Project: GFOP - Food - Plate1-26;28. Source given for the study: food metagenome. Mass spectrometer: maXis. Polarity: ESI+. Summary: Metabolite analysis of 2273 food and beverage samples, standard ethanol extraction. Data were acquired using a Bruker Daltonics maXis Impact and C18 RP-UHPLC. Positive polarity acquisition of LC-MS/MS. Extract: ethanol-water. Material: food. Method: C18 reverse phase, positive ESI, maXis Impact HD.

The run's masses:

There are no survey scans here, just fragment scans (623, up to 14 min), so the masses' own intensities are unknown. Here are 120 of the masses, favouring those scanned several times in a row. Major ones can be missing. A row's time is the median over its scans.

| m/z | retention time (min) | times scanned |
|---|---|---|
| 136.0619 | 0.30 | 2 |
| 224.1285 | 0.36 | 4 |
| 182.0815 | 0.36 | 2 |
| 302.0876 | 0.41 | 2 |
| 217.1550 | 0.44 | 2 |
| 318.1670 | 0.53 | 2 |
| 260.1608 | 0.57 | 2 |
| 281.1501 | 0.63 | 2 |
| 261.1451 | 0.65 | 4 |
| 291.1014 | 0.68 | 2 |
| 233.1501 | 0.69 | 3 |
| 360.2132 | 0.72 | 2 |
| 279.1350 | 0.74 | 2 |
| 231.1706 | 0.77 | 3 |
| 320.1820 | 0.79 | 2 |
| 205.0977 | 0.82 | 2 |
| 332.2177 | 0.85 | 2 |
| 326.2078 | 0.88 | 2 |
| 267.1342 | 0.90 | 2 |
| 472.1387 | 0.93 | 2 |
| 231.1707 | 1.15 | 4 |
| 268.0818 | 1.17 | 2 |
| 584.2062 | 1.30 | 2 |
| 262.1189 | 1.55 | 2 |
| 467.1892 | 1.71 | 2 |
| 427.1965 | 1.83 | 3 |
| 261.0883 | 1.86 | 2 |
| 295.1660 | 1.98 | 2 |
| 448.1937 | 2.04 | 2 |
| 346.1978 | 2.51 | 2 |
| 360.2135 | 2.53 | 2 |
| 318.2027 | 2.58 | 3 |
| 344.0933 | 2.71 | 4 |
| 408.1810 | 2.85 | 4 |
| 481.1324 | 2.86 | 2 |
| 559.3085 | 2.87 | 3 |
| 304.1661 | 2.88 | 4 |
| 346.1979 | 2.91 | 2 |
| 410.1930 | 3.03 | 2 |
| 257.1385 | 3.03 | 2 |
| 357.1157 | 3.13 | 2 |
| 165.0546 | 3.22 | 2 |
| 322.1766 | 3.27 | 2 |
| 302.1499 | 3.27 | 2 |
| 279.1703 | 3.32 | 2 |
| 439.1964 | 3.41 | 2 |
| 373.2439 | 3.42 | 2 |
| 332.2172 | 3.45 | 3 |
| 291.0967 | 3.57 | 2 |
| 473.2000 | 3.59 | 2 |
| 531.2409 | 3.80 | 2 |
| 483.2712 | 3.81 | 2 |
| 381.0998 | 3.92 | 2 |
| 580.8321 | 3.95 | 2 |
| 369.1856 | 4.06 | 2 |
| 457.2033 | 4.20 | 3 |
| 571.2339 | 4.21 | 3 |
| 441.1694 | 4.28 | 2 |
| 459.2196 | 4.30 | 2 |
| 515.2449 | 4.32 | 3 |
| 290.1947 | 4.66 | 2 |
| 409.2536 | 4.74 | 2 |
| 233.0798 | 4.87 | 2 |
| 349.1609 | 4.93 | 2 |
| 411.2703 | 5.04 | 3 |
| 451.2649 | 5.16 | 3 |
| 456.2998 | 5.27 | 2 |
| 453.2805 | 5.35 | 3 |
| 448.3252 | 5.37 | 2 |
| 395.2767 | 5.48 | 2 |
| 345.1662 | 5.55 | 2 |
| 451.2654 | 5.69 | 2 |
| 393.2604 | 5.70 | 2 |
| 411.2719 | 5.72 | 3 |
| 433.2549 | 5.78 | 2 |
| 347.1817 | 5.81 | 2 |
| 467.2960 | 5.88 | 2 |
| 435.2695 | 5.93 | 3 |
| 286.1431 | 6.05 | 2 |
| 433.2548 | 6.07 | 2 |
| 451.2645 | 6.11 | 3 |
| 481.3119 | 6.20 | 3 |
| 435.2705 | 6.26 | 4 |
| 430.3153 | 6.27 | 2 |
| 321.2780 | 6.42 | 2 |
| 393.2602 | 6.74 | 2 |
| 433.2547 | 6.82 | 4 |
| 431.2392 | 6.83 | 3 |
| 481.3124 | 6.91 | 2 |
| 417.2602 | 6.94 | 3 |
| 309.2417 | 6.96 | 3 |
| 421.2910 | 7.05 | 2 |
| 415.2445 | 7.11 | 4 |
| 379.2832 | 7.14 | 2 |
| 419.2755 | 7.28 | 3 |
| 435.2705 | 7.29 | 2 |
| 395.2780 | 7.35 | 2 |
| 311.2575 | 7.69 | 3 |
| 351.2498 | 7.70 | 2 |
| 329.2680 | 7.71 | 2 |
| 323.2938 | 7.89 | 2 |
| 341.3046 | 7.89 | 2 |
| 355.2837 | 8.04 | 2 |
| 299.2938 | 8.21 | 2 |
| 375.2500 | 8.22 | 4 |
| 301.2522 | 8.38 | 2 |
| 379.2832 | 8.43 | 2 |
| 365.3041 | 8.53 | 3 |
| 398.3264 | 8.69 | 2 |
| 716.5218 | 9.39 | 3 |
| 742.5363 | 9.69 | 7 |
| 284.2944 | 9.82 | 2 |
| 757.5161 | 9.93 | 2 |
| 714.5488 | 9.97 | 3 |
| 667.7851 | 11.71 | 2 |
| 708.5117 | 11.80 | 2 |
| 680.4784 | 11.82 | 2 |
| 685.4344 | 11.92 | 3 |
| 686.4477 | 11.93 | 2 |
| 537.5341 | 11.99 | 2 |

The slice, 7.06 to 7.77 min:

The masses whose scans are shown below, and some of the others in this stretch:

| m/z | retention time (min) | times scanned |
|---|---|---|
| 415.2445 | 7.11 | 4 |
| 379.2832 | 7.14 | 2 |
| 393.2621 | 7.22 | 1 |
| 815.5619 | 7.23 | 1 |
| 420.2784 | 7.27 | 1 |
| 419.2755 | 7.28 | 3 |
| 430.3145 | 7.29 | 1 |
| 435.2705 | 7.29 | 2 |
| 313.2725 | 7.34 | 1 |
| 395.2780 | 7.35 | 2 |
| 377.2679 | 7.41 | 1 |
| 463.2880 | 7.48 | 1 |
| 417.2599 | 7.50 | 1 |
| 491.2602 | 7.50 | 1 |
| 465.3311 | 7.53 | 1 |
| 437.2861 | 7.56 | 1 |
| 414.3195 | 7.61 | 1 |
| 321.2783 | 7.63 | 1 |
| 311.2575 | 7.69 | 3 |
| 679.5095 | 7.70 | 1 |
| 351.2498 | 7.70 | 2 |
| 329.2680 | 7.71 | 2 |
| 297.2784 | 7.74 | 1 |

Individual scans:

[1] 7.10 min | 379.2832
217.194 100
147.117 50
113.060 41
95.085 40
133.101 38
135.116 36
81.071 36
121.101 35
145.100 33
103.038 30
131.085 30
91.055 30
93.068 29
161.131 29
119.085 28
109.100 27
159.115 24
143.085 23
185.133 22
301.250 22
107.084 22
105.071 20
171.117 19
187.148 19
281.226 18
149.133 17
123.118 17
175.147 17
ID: Best ion formula, uncertain: C23H39O4+.
Peak formulas, by exact mass:
  81.071: C6H9+
  91.055: C7H7+
  93.068: C7H9+
  95.085: C7H11+
  103.038: C4H7O3+
  105.071: C8H9+
  107.084: C8H11+
  109.100: C8H13+
  113.060: C6H9O2+
  119.085: C9H11+
  121.101: C9H13+
  123.118: C9H15+
  131.085: C10H11+
  133.101: C10H13+
  135.116: C10H15+
  143.085: C11H11+
  145.100: C11H13+
  147.117: C11H15+
  149.133: C11H17+
  161.131: C12H17+
  171.117: C13H15+
  175.147: C13H19+
  185.133: C14H17+
  187.148: C14H19+
  217.194: C16H25+
  281.226: C21H29+
  301.250: C21H33O+ (C2H6O3 lost)

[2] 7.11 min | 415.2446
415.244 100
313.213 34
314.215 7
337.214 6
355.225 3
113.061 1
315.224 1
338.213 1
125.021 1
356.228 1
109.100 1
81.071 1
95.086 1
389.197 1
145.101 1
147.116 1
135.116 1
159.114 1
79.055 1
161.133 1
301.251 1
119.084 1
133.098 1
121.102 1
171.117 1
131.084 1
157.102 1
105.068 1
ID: C23H36NaO5+; most likely C23H36O5 as [M+Na]+. No structure assigned.
Peak formulas, by exact mass:
  113.061: C6H9O2+
  313.213: C19H30NaO2+
  355.225: C21H32NaO3+ (C2H4O2 lost)
  415.244: C23H36NaO5+ (precursor)

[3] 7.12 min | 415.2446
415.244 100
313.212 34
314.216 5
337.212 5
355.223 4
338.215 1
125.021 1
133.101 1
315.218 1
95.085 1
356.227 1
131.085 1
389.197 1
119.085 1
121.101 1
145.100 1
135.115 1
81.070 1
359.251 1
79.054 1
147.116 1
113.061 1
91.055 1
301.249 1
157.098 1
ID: C23H36NaO5+; most likely C23H36O5 as [M+Na]+. No structure assigned.
Peak formulas, by exact mass:
  313.212: C19H30NaO2+
  337.212: C21H30NaO2+ (C2H6O3 lost)
  355.223: C21H32NaO3+ (C2H4O2 lost)
  415.244: C23H36NaO5+ (precursor)

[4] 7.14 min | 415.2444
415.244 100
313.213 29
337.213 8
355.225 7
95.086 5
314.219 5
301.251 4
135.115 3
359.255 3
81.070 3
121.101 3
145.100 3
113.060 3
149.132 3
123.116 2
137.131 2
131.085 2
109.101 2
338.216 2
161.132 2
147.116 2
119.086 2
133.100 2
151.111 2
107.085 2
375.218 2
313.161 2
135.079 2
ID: C23H36NaO5+; most likely C23H36O5 as [M+Na]+. No structure assigned.
Peak formulas, by exact mass:
  81.070: C6H9+
  95.086: C7H11+
  107.085: C8H11+
  109.101: C8H13+
  113.060: C6H9O2+
  119.086: C9H11+
  121.101: C9H13+
  147.116: C11H15+
  149.132: C11H17+
  161.132: C12H17+
  313.213: C19H30NaO2+
  355.225: C21H32NaO3+ (C2H4O2 lost)
  415.244: C23H36NaO5+ (precursor)

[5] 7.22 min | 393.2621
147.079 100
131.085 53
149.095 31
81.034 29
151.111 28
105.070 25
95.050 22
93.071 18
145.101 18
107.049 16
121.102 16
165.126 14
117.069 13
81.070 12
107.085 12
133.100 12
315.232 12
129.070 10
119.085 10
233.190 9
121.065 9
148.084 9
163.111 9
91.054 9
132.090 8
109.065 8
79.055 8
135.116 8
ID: C23H37O5+; most likely C23H36O5 as [M+H]+. No structure assigned.
Peak formulas, by exact mass:
  79.055: C6H7+
  81.034: C5H5O+
  81.070: C6H9+
  91.054: C7H7+
  93.071: C7H9+
  95.050: C6H7O+
  105.070: C8H9+
  107.049: C7H7O+
  107.085: C8H11+
  109.065: C7H9O+
  117.069: C9H9+
  119.085: C9H11+
  121.065: C8H9O+
  121.102: C9H13+
  129.070: C10H9+
  131.085: C10H11+
  133.100: C10H13+
  135.116: C10H15+
  145.101: C11H13+
  147.079: C10H11O+
  149.095: C10H13O+
  151.111: C10H15O+
  163.111: C11H15O+
  165.126: C11H17O+
  233.190: C16H25O+
  315.232: C21H31O2+ (C2H6O3 lost)

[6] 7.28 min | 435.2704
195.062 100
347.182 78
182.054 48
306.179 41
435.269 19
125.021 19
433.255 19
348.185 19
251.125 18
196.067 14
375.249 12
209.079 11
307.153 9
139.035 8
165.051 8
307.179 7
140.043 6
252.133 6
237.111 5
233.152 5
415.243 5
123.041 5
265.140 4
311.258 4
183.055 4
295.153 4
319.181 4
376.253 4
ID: Best ion formula, uncertain: C23H40NaO6+. A better scan would help confirm this.
Peak formulas, by exact mass:
  123.041: C5H8NaO2+
  125.021: C4H6NaO3+
  139.035: C5H8NaO3+
  165.051: C7H10NaO3+
  195.062: C8H12NaO4+
  265.140: C13H22NaO4+
  307.153: C15H24NaO5+
  347.182: C18H28NaO5+ (C5H12O lost)
  375.249: C21H36NaO4+ (C2H4O2 lost)
  435.269: C23H40NaO6+ (precursor)

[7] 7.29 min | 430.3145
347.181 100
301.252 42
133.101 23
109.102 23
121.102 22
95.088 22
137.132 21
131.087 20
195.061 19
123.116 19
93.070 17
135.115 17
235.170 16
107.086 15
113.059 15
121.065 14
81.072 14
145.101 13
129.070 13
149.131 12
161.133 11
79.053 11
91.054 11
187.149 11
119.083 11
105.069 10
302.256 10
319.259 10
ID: Best ion formula, uncertain: C23H44NO6+. Another ion of the same compound would help confirm this.
Peak formulas, by exact mass:
  79.053: C6H7+
  91.054: C7H7+
  93.070: C7H9+
  105.069: C8H9+
  107.086: C8H11+
  109.102: C8H13+
  113.059: C6H9O2+
  121.065: C8H9O+
  121.102: C9H13+
  123.116: C9H15+
  129.070: C10H9+
  131.087: C10H11+
  133.101: C10H13+
  137.132: C10H17+
  145.101: C11H13+
  149.131: C11H17+
  161.133: C12H17+
  187.149: C14H19+
  235.170: C15H23O2+
  301.252: C21H33O+

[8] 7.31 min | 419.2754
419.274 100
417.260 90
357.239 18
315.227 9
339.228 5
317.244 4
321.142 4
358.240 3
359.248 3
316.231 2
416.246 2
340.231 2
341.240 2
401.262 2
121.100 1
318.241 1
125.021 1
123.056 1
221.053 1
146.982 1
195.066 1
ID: Best ion formula, uncertain: C23H40NaO5+. A better scan would help confirm this.

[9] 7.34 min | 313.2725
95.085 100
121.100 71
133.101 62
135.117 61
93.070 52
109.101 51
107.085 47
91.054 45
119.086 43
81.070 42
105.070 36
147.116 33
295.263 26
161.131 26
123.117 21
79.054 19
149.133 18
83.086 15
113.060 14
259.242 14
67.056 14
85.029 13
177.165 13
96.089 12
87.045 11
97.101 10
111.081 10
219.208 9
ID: C19H37O3+; most likely C19H36O3 as [M+H]+. No structure assigned.
Peak formulas, by exact mass:
  67.056: C5H7+
  79.054: C6H7+
  81.070: C6H9+
  83.086: C6H11+
  85.029: C4H5O2+
  87.045: C4H7O2+
  91.054: C7H7+
  93.070: C7H9+
  95.085: C7H11+
  97.101: C7H13+
  105.070: C8H9+
  107.085: C8H11+
  109.101: C8H13+
  111.081: C7H11O+
  113.060: C6H9O2+
  119.086: C9H11+
  121.100: C9H13+
  123.117: C9H15+
  133.101: C10H13+
  135.117: C10H15+
  147.116: C11H15+
  149.133: C11H17+
  161.131: C12H17+
  259.242: C19H31+ (3 H2O lost)
  295.263: C19H35O2+ (H2O lost)

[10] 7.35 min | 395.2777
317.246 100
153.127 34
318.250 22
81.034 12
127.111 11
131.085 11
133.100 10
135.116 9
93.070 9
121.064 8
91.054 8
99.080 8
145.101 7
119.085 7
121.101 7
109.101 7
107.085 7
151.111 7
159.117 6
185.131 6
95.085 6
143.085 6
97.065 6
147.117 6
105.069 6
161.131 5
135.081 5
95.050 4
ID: C23H39O5+; most likely C23H38O5 as [M+H]+. No structure assigned.
Peak formulas, by exact mass:
  81.034: C5H5O+
  91.054: C7H7+
  93.070: C7H9+
  95.050: C6H7O+
  95.085: C7H11+
  97.065: C6H9O+
  99.080: C6H11O+
  105.069: C8H9+
  107.085: C8H11+
  109.101: C8H13+
  119.085: C9H11+
  121.064: C8H9O+
  121.101: C9H13+
  127.111: C8H15O+
  131.085: C10H11+
  133.100: C10H13+
  135.081: C9H11O+
  135.116: C10H15+
  143.085: C11H11+
  145.101: C11H13+
  147.117: C11H15+
  151.111: C10H15O+
  153.127: C10H17O+
  159.117: C12H15+
  161.131: C12H17+
  185.131: C14H17+
  317.246: C21H33O2+ (C2H6O3 lost)

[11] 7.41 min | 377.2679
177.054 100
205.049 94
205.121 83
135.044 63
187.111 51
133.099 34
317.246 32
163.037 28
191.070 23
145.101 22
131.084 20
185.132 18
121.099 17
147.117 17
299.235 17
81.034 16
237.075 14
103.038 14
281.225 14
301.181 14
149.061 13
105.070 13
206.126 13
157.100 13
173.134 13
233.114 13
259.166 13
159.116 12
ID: Best ion formula, uncertain: C23H37O4+.
Peak formulas, by exact mass:
  81.034: C5H5O+
  103.038: C4H7O3+
  105.070: C8H9+
  121.099: C9H13+
  135.044: C8H7O2+
  145.101: C11H13+
  147.117: C11H15+
  149.061: C9H9O2+
  157.100: C12H13+
  159.116: C12H15+
  173.134: C13H17+
  177.054: C10H9O3+
  185.132: C14H17+
  187.111: C13H15O+
  191.070: C11H11O3+
  205.121: C13H17O2+
  281.225: C21H29+
  299.235: C21H31O+ (C2H6O3 lost)
  317.246: C21H33O2+ (C2H4O2 lost)

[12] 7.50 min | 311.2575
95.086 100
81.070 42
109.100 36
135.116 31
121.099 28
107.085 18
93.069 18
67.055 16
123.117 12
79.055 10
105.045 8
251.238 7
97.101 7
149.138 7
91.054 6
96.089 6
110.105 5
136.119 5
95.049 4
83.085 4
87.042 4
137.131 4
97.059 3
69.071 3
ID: Composition C19H35O3+; not identified further. Class: Fatty Acyls.
Peak formulas, by exact mass:
  67.055: C5H7+
  79.055: C6H7+
  81.070: C6H9+
  83.085: C6H11+
  91.054: C7H7+
  93.069: C7H9+
  95.049: C6H7O+
  95.086: C7H11+
  97.101: C7H13+
  107.085: C8H11+
  109.100: C8H13+
  123.117: C9H15+
  135.116: C10H15+
  251.238: C17H31O+ (C2H4O2 lost)

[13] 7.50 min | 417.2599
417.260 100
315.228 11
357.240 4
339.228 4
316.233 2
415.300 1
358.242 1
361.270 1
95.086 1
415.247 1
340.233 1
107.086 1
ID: C23H38NaO5+; most likely C23H38O5 as [M+Na]+. No structure assigned.
Peak formulas, by exact mass:
  95.086: C7H11+
  107.086: C8H11+
  315.228: C19H32NaO2+
  357.240: C21H34NaO3+ (C2H4O2 lost)
  417.260: C23H38NaO5+ (precursor)

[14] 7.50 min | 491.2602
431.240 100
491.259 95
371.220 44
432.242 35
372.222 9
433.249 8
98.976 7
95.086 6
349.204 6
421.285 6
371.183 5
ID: C25H40NaO8+; most likely C25H40O8 as [M+Na]+. No structure assigned.
Peak formulas, by exact mass:
  95.086: C7H11+
  349.204: C20H29O5+
  431.240: C23H36NaO6+ (C2H4O2 lost)
  491.259: C25H40NaO8+ (precursor)

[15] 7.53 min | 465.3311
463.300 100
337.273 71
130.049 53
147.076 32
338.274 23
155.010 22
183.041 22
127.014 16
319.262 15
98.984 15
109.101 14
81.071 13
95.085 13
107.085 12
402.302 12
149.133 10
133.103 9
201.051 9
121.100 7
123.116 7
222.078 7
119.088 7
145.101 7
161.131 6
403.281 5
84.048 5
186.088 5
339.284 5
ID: Low-mass fragments fit 149.133 C11H17+, 81.071 C6H9+. No formula scored well. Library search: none.

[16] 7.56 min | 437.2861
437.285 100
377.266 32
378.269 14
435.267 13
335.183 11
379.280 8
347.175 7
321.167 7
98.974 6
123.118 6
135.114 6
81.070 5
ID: Precursor loses C2H4O2 to 377.266. Low-mass fragments fit 123.118 C9H15+. Formula candidates: C20H41N2O8+, score 0.16. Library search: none.

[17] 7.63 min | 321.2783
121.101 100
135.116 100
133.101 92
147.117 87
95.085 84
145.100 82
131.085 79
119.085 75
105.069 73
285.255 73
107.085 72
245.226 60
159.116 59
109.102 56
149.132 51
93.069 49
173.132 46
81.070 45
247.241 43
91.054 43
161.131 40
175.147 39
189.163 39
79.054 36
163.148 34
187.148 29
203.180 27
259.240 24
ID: C21H37O2+; most likely C21H36O2 as [M+H]+. No structure assigned.
Possible structures for C21H36O2 [M+H]+ (probability):
  pregnanediol, CC(O)C1CCC2C3CCC4CC(O)CCC4(C)C3CCC12C (28%)
  bolasterone m, CC1CC2CC(O)CCC2(C)C2CCC3(C)C(CCC3(C)O)C12 (5%)
  other (67%)
Peak formulas, by exact mass:
  79.054: C6H7+
  81.070: C6H9+
  91.054: C7H7+
  93.069: C7H9+
  95.085: C7H11+
  105.069: C8H9+
  107.085: C8H11+
  109.102: C8H13+
  119.085: C9H11+
  121.101: C9H13+
  131.085: C10H11+
  133.101: C10H13+
  135.116: C10H15+
  145.100: C11H13+
  147.117: C11H15+
  149.132: C11H17+
  159.116: C12H15+
  161.131: C12H17+
  163.148: C12H19+
  173.132: C13H17+
  175.147: C13H19+
  189.163: C14H21+
  203.180: C15H23+
  245.226: C18H29+ (C3H8O2 lost)
  247.241: C18H31+ (C3H6O2 lost)
  259.240: C19H31+ (C2H6O2 lost)
  285.255: C21H33+ (2 H2O lost)

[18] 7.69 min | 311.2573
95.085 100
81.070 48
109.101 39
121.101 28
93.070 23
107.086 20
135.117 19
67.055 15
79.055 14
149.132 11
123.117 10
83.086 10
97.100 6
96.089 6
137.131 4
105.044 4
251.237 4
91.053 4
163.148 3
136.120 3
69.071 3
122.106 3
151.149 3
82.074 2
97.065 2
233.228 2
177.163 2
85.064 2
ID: Composition C19H35O3+; not identified further.
Peak formulas, by exact mass:
  67.055: C5H7+
  79.055: C6H7+
  81.070: C6H9+
  83.086: C6H11+
  91.053: C7H7+
  93.070: C7H9+
  95.085: C7H11+
  97.100: C7H13+
  107.086: C8H11+
  109.101: C8H13+
  121.101: C9H13+
  123.117: C9H15+
  135.117: C10H15+
  137.131: C10H17+
  149.132: C11H17+
  251.237: C17H31O+ (C2H4O2 lost)

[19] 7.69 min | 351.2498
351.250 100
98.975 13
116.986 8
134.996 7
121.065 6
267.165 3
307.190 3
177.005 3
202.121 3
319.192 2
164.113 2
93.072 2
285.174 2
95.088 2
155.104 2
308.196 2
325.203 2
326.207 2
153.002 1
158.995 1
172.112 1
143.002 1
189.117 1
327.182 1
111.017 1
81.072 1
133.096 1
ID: Best ion formula, uncertain: C21H35O4+. A better scan would help confirm this.

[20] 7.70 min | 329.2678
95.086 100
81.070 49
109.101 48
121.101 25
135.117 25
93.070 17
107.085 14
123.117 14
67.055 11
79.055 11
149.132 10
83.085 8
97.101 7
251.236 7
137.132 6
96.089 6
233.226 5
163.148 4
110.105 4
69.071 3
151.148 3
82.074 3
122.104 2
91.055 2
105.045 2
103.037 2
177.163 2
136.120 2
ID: [M+H]+ of C19H36O4; a weak lead is Avocadene 1-acetate, C=CCCCCCCCCCCCC(O)CC(O)COC(C)=O or something close to it. Class: Fatty Acyls.
Peak formulas, by exact mass:
  67.055: C5H7+
  79.055: C6H7+
  81.070: C6H9+
  83.085: C6H11+
  93.070: C7H9+
  95.086: C7H11+
  97.101: C7H13+
  107.085: C8H11+
  109.101: C8H13+
  121.101: C9H13+
  123.117: C9H15+
  135.117: C10H15+
  137.132: C10H17+
  149.132: C11H17+
  233.226: C17H29+
  251.236: C17H31O+ (C2H6O3 lost)

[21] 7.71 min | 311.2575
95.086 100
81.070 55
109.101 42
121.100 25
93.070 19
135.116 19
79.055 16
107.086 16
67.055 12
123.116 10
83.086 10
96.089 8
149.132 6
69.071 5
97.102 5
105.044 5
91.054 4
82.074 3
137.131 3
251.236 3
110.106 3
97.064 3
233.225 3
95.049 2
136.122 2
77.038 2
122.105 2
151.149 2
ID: Appears at about the same time as scan 20, and the two masses fit one molecule, C19H36O4, as [M+H]+ there and [M+H-H2O]+ here. So this ion is probably C19H35O3+.
Peak formulas, by exact mass:
  67.055: C5H7+
  69.071: C5H9+
  79.055: C6H7+
  81.070: C6H9+
  83.086: C6H11+
  93.070: C7H9+
  95.086: C7H11+
  97.102: C7H13+
  107.086: C8H11+
  109.101: C8H13+
  121.100: C9H13+
  123.116: C9H15+
  135.116: C10H15+
  149.132: C11H17+

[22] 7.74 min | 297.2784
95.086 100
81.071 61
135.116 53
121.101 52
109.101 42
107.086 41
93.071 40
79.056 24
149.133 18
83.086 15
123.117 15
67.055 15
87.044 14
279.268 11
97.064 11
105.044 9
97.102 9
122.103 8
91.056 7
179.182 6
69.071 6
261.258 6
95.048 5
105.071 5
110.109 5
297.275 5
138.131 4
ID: C19H37O2+; most likely C19H36O2 as [M+H]+. No structure assigned.
Peak formulas, by exact mass:
  67.055: C5H7+
  69.071: C5H9+
  79.056: C6H7+
  81.071: C6H9+
  83.086: C6H11+
  87.044: C4H7O2+
  91.056: C7H7+
  93.071: C7H9+
  95.048: C6H7O+
  95.086: C7H11+
  97.064: C6H9O+
  97.102: C7H13+
  105.071: C8H9+
  107.086: C8H11+
  109.101: C8H13+
  121.101: C9H13+
  123.117: C9H15+
  135.116: C10H15+
  149.133: C11H17+
  261.258: C19H33+ (2 H2O lost)
  279.268: C19H35O+ (H2O lost)

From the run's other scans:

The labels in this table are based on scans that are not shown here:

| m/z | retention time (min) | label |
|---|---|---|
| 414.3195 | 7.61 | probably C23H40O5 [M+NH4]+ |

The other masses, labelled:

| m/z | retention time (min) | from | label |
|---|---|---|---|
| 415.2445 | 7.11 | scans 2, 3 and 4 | probably C23H36O5 [M+Na]+ |
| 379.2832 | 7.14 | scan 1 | tentatively C23H39O4+ |
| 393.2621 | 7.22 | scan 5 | probably C23H36O5 [M+H]+ |
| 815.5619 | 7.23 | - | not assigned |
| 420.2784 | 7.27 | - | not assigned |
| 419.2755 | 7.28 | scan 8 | tentatively C23H40NaO5+ |
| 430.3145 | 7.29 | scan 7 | tentatively C23H44NO6+ |
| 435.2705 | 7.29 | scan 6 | tentatively C23H40NaO6+ |
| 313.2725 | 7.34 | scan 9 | probably C19H36O3 [M+H]+ |
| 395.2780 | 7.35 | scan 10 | probably C23H38O5 [M+H]+ |
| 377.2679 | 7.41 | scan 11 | tentatively C23H37O4+ |
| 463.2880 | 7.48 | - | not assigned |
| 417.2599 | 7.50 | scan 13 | probably C23H38O5 [M+Na]+ |
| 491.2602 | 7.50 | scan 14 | probably C25H40O8 [M+Na]+ |
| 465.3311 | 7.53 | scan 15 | not assigned |
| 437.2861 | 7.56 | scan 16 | not assigned |
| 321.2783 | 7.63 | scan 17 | probably C21H36O2 [M+H]+ |
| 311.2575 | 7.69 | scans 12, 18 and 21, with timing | probably [M+H-H2O]+ of the molecule that gives 329.2680 (tentatively Avocadene 1-acetate or an isomer) |
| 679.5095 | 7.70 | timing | probably [2M+Na]+ of the molecule that gives 329.2680 (tentatively Avocadene 1-acetate or an isomer) |
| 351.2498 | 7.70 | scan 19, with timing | tentatively C21H35O4+, though it may just be [M+Na]+ of the molecule that gives 329.2680 (tentatively Avocadene 1-acetate or an isomer) |
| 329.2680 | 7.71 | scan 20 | tentatively Avocadene 1-acetate or an isomer, C19H36O4 [M+H]+ |
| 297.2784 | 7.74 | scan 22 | probably C19H36O2 [M+H]+ |

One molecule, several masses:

- At 7.71 min, 3 masses probably come from one molecule, tentatively Avocadene 1-acetate or an isomer (C19H36O4): 329.2680 [M+H]+, 311.2575 [M+H-H2O]+ and 679.5095 [2M+Na]+.